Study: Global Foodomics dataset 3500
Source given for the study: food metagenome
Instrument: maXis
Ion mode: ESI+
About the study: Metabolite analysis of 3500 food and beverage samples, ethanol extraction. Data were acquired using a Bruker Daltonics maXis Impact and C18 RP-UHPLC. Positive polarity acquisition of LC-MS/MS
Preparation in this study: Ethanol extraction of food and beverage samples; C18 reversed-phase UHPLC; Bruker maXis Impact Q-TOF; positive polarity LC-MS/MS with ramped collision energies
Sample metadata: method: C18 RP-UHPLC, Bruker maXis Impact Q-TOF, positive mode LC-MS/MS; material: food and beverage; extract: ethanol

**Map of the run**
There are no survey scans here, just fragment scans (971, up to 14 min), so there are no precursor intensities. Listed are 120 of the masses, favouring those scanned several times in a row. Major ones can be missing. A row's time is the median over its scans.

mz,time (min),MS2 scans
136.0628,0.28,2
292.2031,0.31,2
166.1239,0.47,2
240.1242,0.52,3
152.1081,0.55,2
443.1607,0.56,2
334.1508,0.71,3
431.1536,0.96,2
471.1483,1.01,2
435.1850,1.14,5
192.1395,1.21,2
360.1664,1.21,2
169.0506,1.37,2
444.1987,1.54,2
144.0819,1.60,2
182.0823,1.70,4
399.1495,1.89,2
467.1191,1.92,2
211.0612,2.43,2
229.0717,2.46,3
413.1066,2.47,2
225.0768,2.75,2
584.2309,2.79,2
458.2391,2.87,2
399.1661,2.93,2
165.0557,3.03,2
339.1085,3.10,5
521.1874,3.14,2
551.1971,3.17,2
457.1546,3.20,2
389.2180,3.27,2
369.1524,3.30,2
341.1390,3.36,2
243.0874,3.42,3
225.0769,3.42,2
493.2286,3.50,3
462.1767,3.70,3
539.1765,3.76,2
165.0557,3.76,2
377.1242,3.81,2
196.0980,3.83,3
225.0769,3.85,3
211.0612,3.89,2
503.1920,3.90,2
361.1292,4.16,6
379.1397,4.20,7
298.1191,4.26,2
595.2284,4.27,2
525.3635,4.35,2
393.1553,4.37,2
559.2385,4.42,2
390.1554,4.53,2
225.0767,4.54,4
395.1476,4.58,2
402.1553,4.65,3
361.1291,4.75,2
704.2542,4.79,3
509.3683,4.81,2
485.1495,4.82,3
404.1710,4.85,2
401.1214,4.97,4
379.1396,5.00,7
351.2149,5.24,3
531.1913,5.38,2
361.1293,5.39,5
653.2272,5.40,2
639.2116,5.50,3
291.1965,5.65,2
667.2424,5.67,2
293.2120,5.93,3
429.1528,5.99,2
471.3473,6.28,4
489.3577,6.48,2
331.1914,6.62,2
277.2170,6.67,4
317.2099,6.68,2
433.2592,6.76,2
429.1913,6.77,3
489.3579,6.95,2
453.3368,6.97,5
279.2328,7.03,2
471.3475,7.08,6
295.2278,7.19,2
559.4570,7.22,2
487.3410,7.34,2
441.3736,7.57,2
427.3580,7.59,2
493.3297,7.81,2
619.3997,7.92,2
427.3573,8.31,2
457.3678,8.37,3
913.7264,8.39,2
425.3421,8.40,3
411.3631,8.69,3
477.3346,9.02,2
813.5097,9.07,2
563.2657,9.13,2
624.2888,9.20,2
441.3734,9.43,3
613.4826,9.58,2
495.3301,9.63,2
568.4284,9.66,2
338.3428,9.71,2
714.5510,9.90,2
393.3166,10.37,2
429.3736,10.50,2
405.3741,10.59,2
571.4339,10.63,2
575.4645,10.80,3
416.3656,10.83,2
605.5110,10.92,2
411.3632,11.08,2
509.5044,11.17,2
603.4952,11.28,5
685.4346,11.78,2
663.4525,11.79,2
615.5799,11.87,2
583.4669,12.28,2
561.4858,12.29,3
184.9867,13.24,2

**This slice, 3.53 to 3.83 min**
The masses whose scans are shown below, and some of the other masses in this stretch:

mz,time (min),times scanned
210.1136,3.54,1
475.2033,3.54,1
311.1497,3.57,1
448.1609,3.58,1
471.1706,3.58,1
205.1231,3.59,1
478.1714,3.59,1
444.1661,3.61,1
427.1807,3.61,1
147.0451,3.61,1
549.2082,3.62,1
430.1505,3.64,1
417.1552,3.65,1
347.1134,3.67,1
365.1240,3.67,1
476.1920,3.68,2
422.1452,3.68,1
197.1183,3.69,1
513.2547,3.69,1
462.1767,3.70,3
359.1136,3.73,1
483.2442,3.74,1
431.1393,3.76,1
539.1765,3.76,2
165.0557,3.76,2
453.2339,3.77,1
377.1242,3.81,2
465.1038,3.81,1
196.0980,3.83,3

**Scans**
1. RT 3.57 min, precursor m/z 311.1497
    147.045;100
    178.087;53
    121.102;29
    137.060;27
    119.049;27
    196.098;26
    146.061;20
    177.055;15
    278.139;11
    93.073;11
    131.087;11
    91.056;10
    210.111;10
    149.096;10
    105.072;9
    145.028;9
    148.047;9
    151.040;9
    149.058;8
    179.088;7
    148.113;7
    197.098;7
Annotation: Best ion formula, uncertain: C16H23O6+. This ion alone may not settle the call. Estimated probability 0.69.
Peak formulas, by exact mass: 197.098 = C14H13O+; 151.040 = C8H7O3+; 147.045 = C9H7O2+; 131.087 = C10H11+; 121.102 = C9H13+; 119.049 = C8H7O+; 91.056 = C7H7+

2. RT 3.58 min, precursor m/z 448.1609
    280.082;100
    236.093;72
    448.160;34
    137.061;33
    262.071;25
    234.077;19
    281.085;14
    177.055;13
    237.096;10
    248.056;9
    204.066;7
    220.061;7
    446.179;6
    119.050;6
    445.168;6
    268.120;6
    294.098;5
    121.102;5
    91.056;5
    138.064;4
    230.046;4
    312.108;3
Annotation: Candidate ion formulas, none certain: C22H26NO9+ 0.84. If C22H26NO9+: assigned ions: 294.098 C14H16NO6+, 280.082 C13H14NO6+, 268.120 C13H18NO5+, 262.071 C13H12NO5+, 248.056 C12H10NO5+, 236.093 C12H14NO4+, 234.077 C12H12NO4+, 220.061 C11H10NO4+, 204.066 C11H10NO3+, 177.055 C10H9O3+, 137.061 C8H9O2+, 121.102 C9H13+, 119.050 C8H7O+.

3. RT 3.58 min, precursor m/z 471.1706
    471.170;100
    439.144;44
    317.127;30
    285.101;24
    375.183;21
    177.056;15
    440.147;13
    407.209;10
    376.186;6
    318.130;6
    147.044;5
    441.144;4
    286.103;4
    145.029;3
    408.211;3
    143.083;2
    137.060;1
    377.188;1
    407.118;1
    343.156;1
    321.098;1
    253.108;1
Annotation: Candidate ion formulas, none certain: C23H27N4O5S+ 0.10.

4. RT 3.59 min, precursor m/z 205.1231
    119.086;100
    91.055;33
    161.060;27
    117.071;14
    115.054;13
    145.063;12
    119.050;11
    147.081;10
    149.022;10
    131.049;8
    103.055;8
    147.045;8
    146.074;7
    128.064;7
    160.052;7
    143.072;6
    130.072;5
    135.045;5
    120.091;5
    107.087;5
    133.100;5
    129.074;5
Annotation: The ion is C13H17O2+. Estimated probability 0.98.
Peak formulas, by exact mass: 161.060 = C10H9O2+ loss of C3H8; 147.081 = C10H11O+ loss of C3H6O; 147.045 = C9H7O2+ loss of C4H10; 135.045 = C8H7O2+ loss of C5H10; 119.086 = C9H11+ loss of C4H6O2; 119.050 = C8H7O+ loss of C5H10O; 117.071 = C9H9+ loss of C4H8O2; 115.054 = C9H7+ loss of C4H10O2; 107.087 = C8H11+ loss of C5H6O2; 103.055 = C8H7+; 91.055 = C7H7+

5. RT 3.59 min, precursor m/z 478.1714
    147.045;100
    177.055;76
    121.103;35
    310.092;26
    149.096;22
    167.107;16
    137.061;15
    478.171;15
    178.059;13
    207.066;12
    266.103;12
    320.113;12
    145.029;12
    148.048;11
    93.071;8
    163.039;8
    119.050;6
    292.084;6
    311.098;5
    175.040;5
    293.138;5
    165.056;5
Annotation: Ion C23H28NO10+, likely [M+H]+ of C23H27NO10; structure open. A better scan would help confirm this. Estimated probability 0.82.
Structure candidates for C23H27NO10 [M+H]+, most likely first: O=C(C=Cc1ccc(O)c(O)c1)NCCc1ccc(OC2OC(CO)C(O)C(O)C2O)c(O)c1 (in silico): 0.08; O=C(C=Cc1ccc(O)c(OC2OC(CO)C(O)C(O)C2O)c1)NCCc1ccc(O)c(O)c1 (in silico): 0.05; other: 0.87
Peak formulas, by exact mass: 478.171 = C23H28NO10+ precursor; 320.113 = C16H18NO6+; 292.084 = C14H14NO6+; 266.103 = C13H16NO5+; 207.066 = C11H11O4+; 177.055 = C10H9O3+; 175.040 = C10H7O3+; 165.056 = C9H9O3+; 163.039 = C9H7O3+; 149.096 = C10H13O+; 147.045 = C9H7O2+; 145.029 = C9H5O2+; 137.061 = C8H9O2+; 121.103 = C9H13+; 119.050 = C8H7O+; 93.071 = C7H9+

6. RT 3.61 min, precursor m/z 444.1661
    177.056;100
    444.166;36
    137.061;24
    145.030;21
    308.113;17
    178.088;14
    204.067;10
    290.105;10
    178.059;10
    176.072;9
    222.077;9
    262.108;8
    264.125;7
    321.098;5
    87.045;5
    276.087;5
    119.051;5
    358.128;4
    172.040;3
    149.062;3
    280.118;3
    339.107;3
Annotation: Ion C23H26NO8+, likely [M+H]+ of C23H25NO8; structure open. Estimated probability 0.71.
Peak formulas, by exact mass: 444.166 = C23H26NO8+ precursor; 321.098 = C16H17O7+; 308.113 = C15H18NO6+; 290.105 = C15H16NO5+; 276.087 = C14H14NO5+; 264.125 = C14H18NO4+; 222.077 = C11H12NO4+; 204.067 = C11H10NO3+; 178.088 = C10H12NO2+; 177.056 = C10H9O3+; 176.072 = C10H10NO2+; 145.030 = C9H5O2+; 137.061 = C8H9O2+; 119.051 = C8H7O+; 87.045 = C4H7O2+

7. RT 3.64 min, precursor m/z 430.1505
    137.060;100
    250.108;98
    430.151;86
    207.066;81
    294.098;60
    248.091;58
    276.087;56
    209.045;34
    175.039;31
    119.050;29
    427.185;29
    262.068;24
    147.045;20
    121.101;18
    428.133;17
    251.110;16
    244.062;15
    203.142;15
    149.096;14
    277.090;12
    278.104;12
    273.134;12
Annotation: Unknown.

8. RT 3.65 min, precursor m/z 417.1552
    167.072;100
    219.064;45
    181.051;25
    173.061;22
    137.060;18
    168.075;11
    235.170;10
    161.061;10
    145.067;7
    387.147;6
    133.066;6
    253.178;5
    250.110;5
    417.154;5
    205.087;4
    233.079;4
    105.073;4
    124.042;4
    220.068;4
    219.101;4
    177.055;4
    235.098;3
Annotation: Ion C22H25O8+, likely [M+H]+ of C22H24O8; structure open. Estimated probability 0.77.
Peak formulas, by exact mass: 417.154 = C22H25O8+ precursor; 387.147 = C21H23O7+ loss of CH2O; 205.087 = C12H13O3+; 181.051 = C9H9O4+; 173.061 = C11H9O2+; 167.072 = C9H11O3+; 161.061 = C10H9O2+; 137.060 = C8H9O2+; 133.066 = C9H9O+

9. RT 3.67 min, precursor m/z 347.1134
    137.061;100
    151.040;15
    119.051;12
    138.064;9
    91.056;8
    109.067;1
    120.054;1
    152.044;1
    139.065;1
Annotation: Best ion formula, uncertain: C18H19O7+. Estimated probability 0.83.
Peak formulas, by exact mass: 151.040 = C8H7O3+; 137.061 = C8H9O2+; 119.051 = C8H7O+; 91.056 = C7H7+

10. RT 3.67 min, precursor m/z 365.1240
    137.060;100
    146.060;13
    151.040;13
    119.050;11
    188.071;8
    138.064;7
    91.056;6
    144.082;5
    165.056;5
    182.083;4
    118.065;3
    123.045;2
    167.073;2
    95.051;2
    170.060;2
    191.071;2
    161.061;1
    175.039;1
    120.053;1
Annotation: Best ion formula, uncertain: C18H21O8+. This ion alone may not settle the call. Estimated probability 0.79.
Peak formulas, by exact mass: 165.056 = C9H9O3+; 151.040 = C8H7O3+; 137.060 = C8H9O2+; 119.050 = C8H7O+; 91.056 = C7H7+

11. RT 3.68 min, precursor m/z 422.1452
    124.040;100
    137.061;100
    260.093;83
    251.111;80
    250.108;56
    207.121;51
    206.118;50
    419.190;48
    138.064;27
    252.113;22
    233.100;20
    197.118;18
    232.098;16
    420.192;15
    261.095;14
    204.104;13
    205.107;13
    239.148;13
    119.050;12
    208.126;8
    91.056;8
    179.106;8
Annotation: Best ion formula, uncertain: C20H24NO9+. Estimated probability 0.52.
Peak formulas, by exact mass: 260.093 = C14H14NO4+; 250.108 = C13H16NO4+; 232.098 = C13H14NO3+; 206.118 = C12H16NO2+; 204.104 = C12H14NO2+; 197.118 = C11H17O3+; 137.061 = C8H9O2+; 124.040 = C6H6NO2+; 119.050 = C8H7O+

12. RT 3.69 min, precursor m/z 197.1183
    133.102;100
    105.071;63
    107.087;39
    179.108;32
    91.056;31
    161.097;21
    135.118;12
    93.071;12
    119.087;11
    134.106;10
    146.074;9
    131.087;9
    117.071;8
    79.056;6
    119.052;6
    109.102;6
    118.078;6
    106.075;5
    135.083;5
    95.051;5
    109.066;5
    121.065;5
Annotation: [M+H]+, C11H16O3, CC1(C)CC(O)CC2(C)OC(=O)C=C12, Loliolide [level 2]. Compound class: Organoheterocyclic compounds / Benzofurans.
Peak formulas, by exact mass: 179.108 = C11H15O2+ loss of H2O; 161.097 = C11H13O+ loss of 2 H2O; 135.118 = C10H15+ loss of CH2O3; 133.102 = C10H13+ loss of CH2O2 + H2O; 131.087 = C10H11+; 121.065 = C8H9O+ loss of C3H8O2; 119.087 = C9H11+ loss of C2H6O3; 117.071 = C9H9+; 109.102 = C8H13+ loss of C3H4O3; 109.066 = C7H9O+ loss of C4H8O2; 107.087 = C8H11+ loss of C3H6O3; 105.071 = C8H9+ loss of C3H8O3; 95.051 = C6H7O+; 93.071 = C7H9+; 91.056 = C7H7+

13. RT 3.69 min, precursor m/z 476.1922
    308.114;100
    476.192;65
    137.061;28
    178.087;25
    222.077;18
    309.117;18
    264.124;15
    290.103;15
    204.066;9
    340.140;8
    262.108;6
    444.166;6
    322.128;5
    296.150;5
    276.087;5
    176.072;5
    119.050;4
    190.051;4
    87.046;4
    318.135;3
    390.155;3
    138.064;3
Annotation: Ion C24H30NO9+, likely [M+H]+ of C24H29NO9; structure open. A better scan would help confirm this. Estimated probability 0.87.
Structure candidates for C24H29NO9 [M+H]+, most likely first: N-feruloyl tyramine-4-O-glucoside, COc1cc(C=CC(=O)NCCc2ccc(OC3OC(CO)C(O)C(O)C3O)cc2)ccc1O: 0.19; COc1cc(C=CC(=O)NCCc2ccc(O)cc2)ccc1OC1OC(CO)C(O)C(O)C1O: 0.11; other: 0.70
Peak formulas, by exact mass: 476.192 = C24H30NO9+ precursor; 444.166 = C23H26NO8+ loss of CH4O; 340.140 = C16H22NO7+; 308.114 = C15H18NO6+; 296.150 = C15H22NO5+; 290.103 = C15H16NO5+; 276.087 = C14H14NO5+; 264.124 = C14H18NO4+; 262.108 = C14H16NO4+; 222.077 = C11H12NO4+; 204.066 = C11H10NO3+; 178.087 = C10H12NO2+; 176.072 = C10H10NO2+; 137.061 = C8H9O2+

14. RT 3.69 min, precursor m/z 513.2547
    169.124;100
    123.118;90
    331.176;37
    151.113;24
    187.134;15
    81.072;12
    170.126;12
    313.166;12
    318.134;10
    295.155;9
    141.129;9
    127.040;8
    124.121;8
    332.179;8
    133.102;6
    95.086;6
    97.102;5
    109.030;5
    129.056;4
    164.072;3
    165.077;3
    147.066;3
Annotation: Ion C22H41O13+, likely [M+H]+ of C22H40O13; structure open. Estimated probability 0.93.
Peak formulas, by exact mass: 331.176 = C16H27O7+; 318.134 = C14H22O8+•; 187.134 = C10H19O3+; 169.124 = C10H17O2+; 151.113 = C10H15O+; 141.129 = C9H17O+; 133.102 = C10H13+; 127.040 = C6H7O3+; 123.118 = C9H15+; 109.030 = C6H5O2+; 97.102 = C7H13+; 95.086 = C7H11+

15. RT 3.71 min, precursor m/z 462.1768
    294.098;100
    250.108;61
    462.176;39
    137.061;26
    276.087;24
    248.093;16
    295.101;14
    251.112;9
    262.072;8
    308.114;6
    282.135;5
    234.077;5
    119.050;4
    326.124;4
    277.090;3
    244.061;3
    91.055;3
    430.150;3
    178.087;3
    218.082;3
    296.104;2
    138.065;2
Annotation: Candidate ion formulas, none certain: C23H28NO9+ 0.83. If C23H28NO9+: fragment formulas: 308.114 C15H18NO6+, 294.098 C14H16NO6+, 282.135 C14H20NO5+, 276.087 C14H14NO5+, 262.072 C13H12NO5+, 250.108 C13H16NO4+, 248.093 C13H14NO4+, 234.077 C12H12NO4+, 137.061 C8H9O2+, 119.050 C8H7O+.

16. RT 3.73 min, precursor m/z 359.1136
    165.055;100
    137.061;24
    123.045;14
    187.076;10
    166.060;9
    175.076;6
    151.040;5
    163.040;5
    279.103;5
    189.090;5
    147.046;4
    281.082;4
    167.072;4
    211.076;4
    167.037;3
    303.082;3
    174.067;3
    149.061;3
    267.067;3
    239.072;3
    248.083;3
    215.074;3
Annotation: Ion C19H19O7+, likely [M+H]+ of C19H18O7; structure open. Estimated probability 0.91.
Peak formulas, by exact mass: 281.082 = C17H13O4+ loss of C2H6O3; 279.103 = C18H15O3+ loss of CH4O4; 187.076 = C12H11O2+; 175.076 = C11H11O2+; 165.055 = C9H9O3+; 163.040 = C9H7O3+; 151.040 = C8H7O3+; 147.046 = C9H7O2+; 137.061 = C8H9O2+; 123.045 = C7H7O2+

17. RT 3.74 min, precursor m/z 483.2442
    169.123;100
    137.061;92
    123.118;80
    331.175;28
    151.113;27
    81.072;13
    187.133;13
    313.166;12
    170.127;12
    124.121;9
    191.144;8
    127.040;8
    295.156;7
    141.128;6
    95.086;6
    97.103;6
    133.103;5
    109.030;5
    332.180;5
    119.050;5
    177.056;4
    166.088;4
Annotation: Ion C21H39O12+, likely [M+H]+ of C21H38O12; structure open. Estimated probability 0.93.
Peak formulas, by exact mass: 191.144 = C13H19O+; 187.133 = C10H19O3+; 177.056 = C10H9O3+; 169.123 = C10H17O2+; 151.113 = C10H15O+; 141.128 = C9H17O+; 137.061 = C8H9O2+; 133.103 = C10H13+; 127.040 = C6H7O3+; 123.118 = C9H15+; 119.050 = C8H7O+; 109.030 = C6H5O2+; 97.103 = C7H13+; 95.086 = C7H11+

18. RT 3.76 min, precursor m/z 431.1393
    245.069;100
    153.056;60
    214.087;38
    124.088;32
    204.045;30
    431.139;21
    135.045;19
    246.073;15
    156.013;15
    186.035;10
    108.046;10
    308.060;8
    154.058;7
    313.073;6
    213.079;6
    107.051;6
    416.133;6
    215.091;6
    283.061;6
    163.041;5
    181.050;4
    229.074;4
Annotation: By mass alone: 153.056 C8H9O3+, 107.051 C7H7O+.

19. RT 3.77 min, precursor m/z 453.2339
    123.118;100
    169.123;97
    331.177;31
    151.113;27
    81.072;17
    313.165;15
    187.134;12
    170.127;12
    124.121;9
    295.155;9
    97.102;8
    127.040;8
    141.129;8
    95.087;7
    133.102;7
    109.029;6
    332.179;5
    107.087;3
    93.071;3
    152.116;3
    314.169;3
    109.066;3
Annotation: Ion C20H37O11+, likely [M+H]+ of C20H36O11; structure open. Estimated probability 0.98. Class: Saccharolipids.
Peak formulas, by exact mass: 331.177 = C16H27O7+; 187.134 = C10H19O3+; 169.123 = C10H17O2+; 151.113 = C10H15O+; 141.129 = C9H17O+; 133.102 = C10H13+; 127.040 = C6H7O3+; 123.118 = C9H15+; 109.029 = C6H5O2+; 97.102 = C7H13+; 95.087 = C7H11+

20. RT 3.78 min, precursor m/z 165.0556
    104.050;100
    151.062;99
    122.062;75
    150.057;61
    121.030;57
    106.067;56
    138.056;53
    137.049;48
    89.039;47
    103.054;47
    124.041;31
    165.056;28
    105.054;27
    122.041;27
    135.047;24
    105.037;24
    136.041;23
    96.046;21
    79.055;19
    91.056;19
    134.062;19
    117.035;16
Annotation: Best ion formula, uncertain: C9H9O3+. Possibly formed in the source. Much of the strong signal is not assigned to this ion.

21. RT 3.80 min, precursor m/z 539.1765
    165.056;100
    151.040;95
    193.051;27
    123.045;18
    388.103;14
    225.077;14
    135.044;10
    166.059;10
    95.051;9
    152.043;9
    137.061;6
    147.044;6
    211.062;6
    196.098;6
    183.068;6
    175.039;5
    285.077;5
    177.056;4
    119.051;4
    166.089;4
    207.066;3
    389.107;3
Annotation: The ion is C25H31O13+. Estimated probability 0.98.
Structure candidates, most likely first: CC=C1C2OC=C(C(=O)OC)C1CC(=O)OCC(c1ccc(O)c(O)c1)OCC1OC(O2)C(O)C(O)C1O as [M+H]+: 0.16; CC=C1C(OC2OC(CO)C(O)C(O)C2O)OC=C(C(=O)OC)C1CC(=O)OCC(O)c1ccc(O)c(O)c1 as [M+H-H2O]+: 0.08; CC=C1C(OC2OC(CO)C(O)C(O)C2O)OC=C(C(=O)OC)C1CC(=O)OC=Cc1ccc(O)c(O)c1 as [M+H]+ (in silico): 0.06; other: 0.70
Peak formulas, by exact mass: 388.103 = C16H20O11+•; 285.077 = C16H13O5+; 225.077 = C11H13O5+; 211.062 = C10H11O5+; 193.051 = C10H9O4+; 177.056 = C10H9O3+; 165.056 = C9H9O3+; 151.040 = C8H7O3+; 147.044 = C9H7O2+; 137.061 = C8H9O2+; 135.044 = C8H7O2+; 123.045 = C7H7O2+; 95.051 = C6H7O+

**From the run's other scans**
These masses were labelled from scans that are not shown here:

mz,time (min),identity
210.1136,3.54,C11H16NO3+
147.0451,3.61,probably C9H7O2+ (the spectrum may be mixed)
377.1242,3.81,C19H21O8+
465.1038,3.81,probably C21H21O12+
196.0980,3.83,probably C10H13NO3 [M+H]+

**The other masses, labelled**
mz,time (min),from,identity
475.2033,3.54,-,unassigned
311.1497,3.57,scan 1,tentatively C16H23O6+
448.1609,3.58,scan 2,unassigned
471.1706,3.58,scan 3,unassigned
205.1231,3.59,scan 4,C13H17O2+
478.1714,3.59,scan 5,probably C23H27NO10 [M+H]+
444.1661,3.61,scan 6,probably C23H25NO8 [M+H]+
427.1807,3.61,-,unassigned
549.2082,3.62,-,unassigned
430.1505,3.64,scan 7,unassigned
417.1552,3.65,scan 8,probably C22H24O8 [M+H]+
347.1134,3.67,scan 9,tentatively C18H19O7+
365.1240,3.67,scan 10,tentatively C18H21O8+
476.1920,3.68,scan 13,probably C24H29NO9 [M+H]+
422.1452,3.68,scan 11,tentatively C20H24NO9+
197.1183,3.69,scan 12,"putatively Loliolide, C11H16O3 [M+H]+"
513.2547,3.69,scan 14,probably C22H40O13 [M+H]+
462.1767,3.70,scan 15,unassigned
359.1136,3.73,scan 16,probably C19H18O7 [M+H]+
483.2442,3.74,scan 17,probably C21H38O12 [M+H]+
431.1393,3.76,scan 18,unassigned
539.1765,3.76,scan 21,C25H31O13+
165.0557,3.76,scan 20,tentatively C9H9O3+ (the spectrum may be mixed)
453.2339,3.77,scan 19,probably C20H36O11 [M+H]+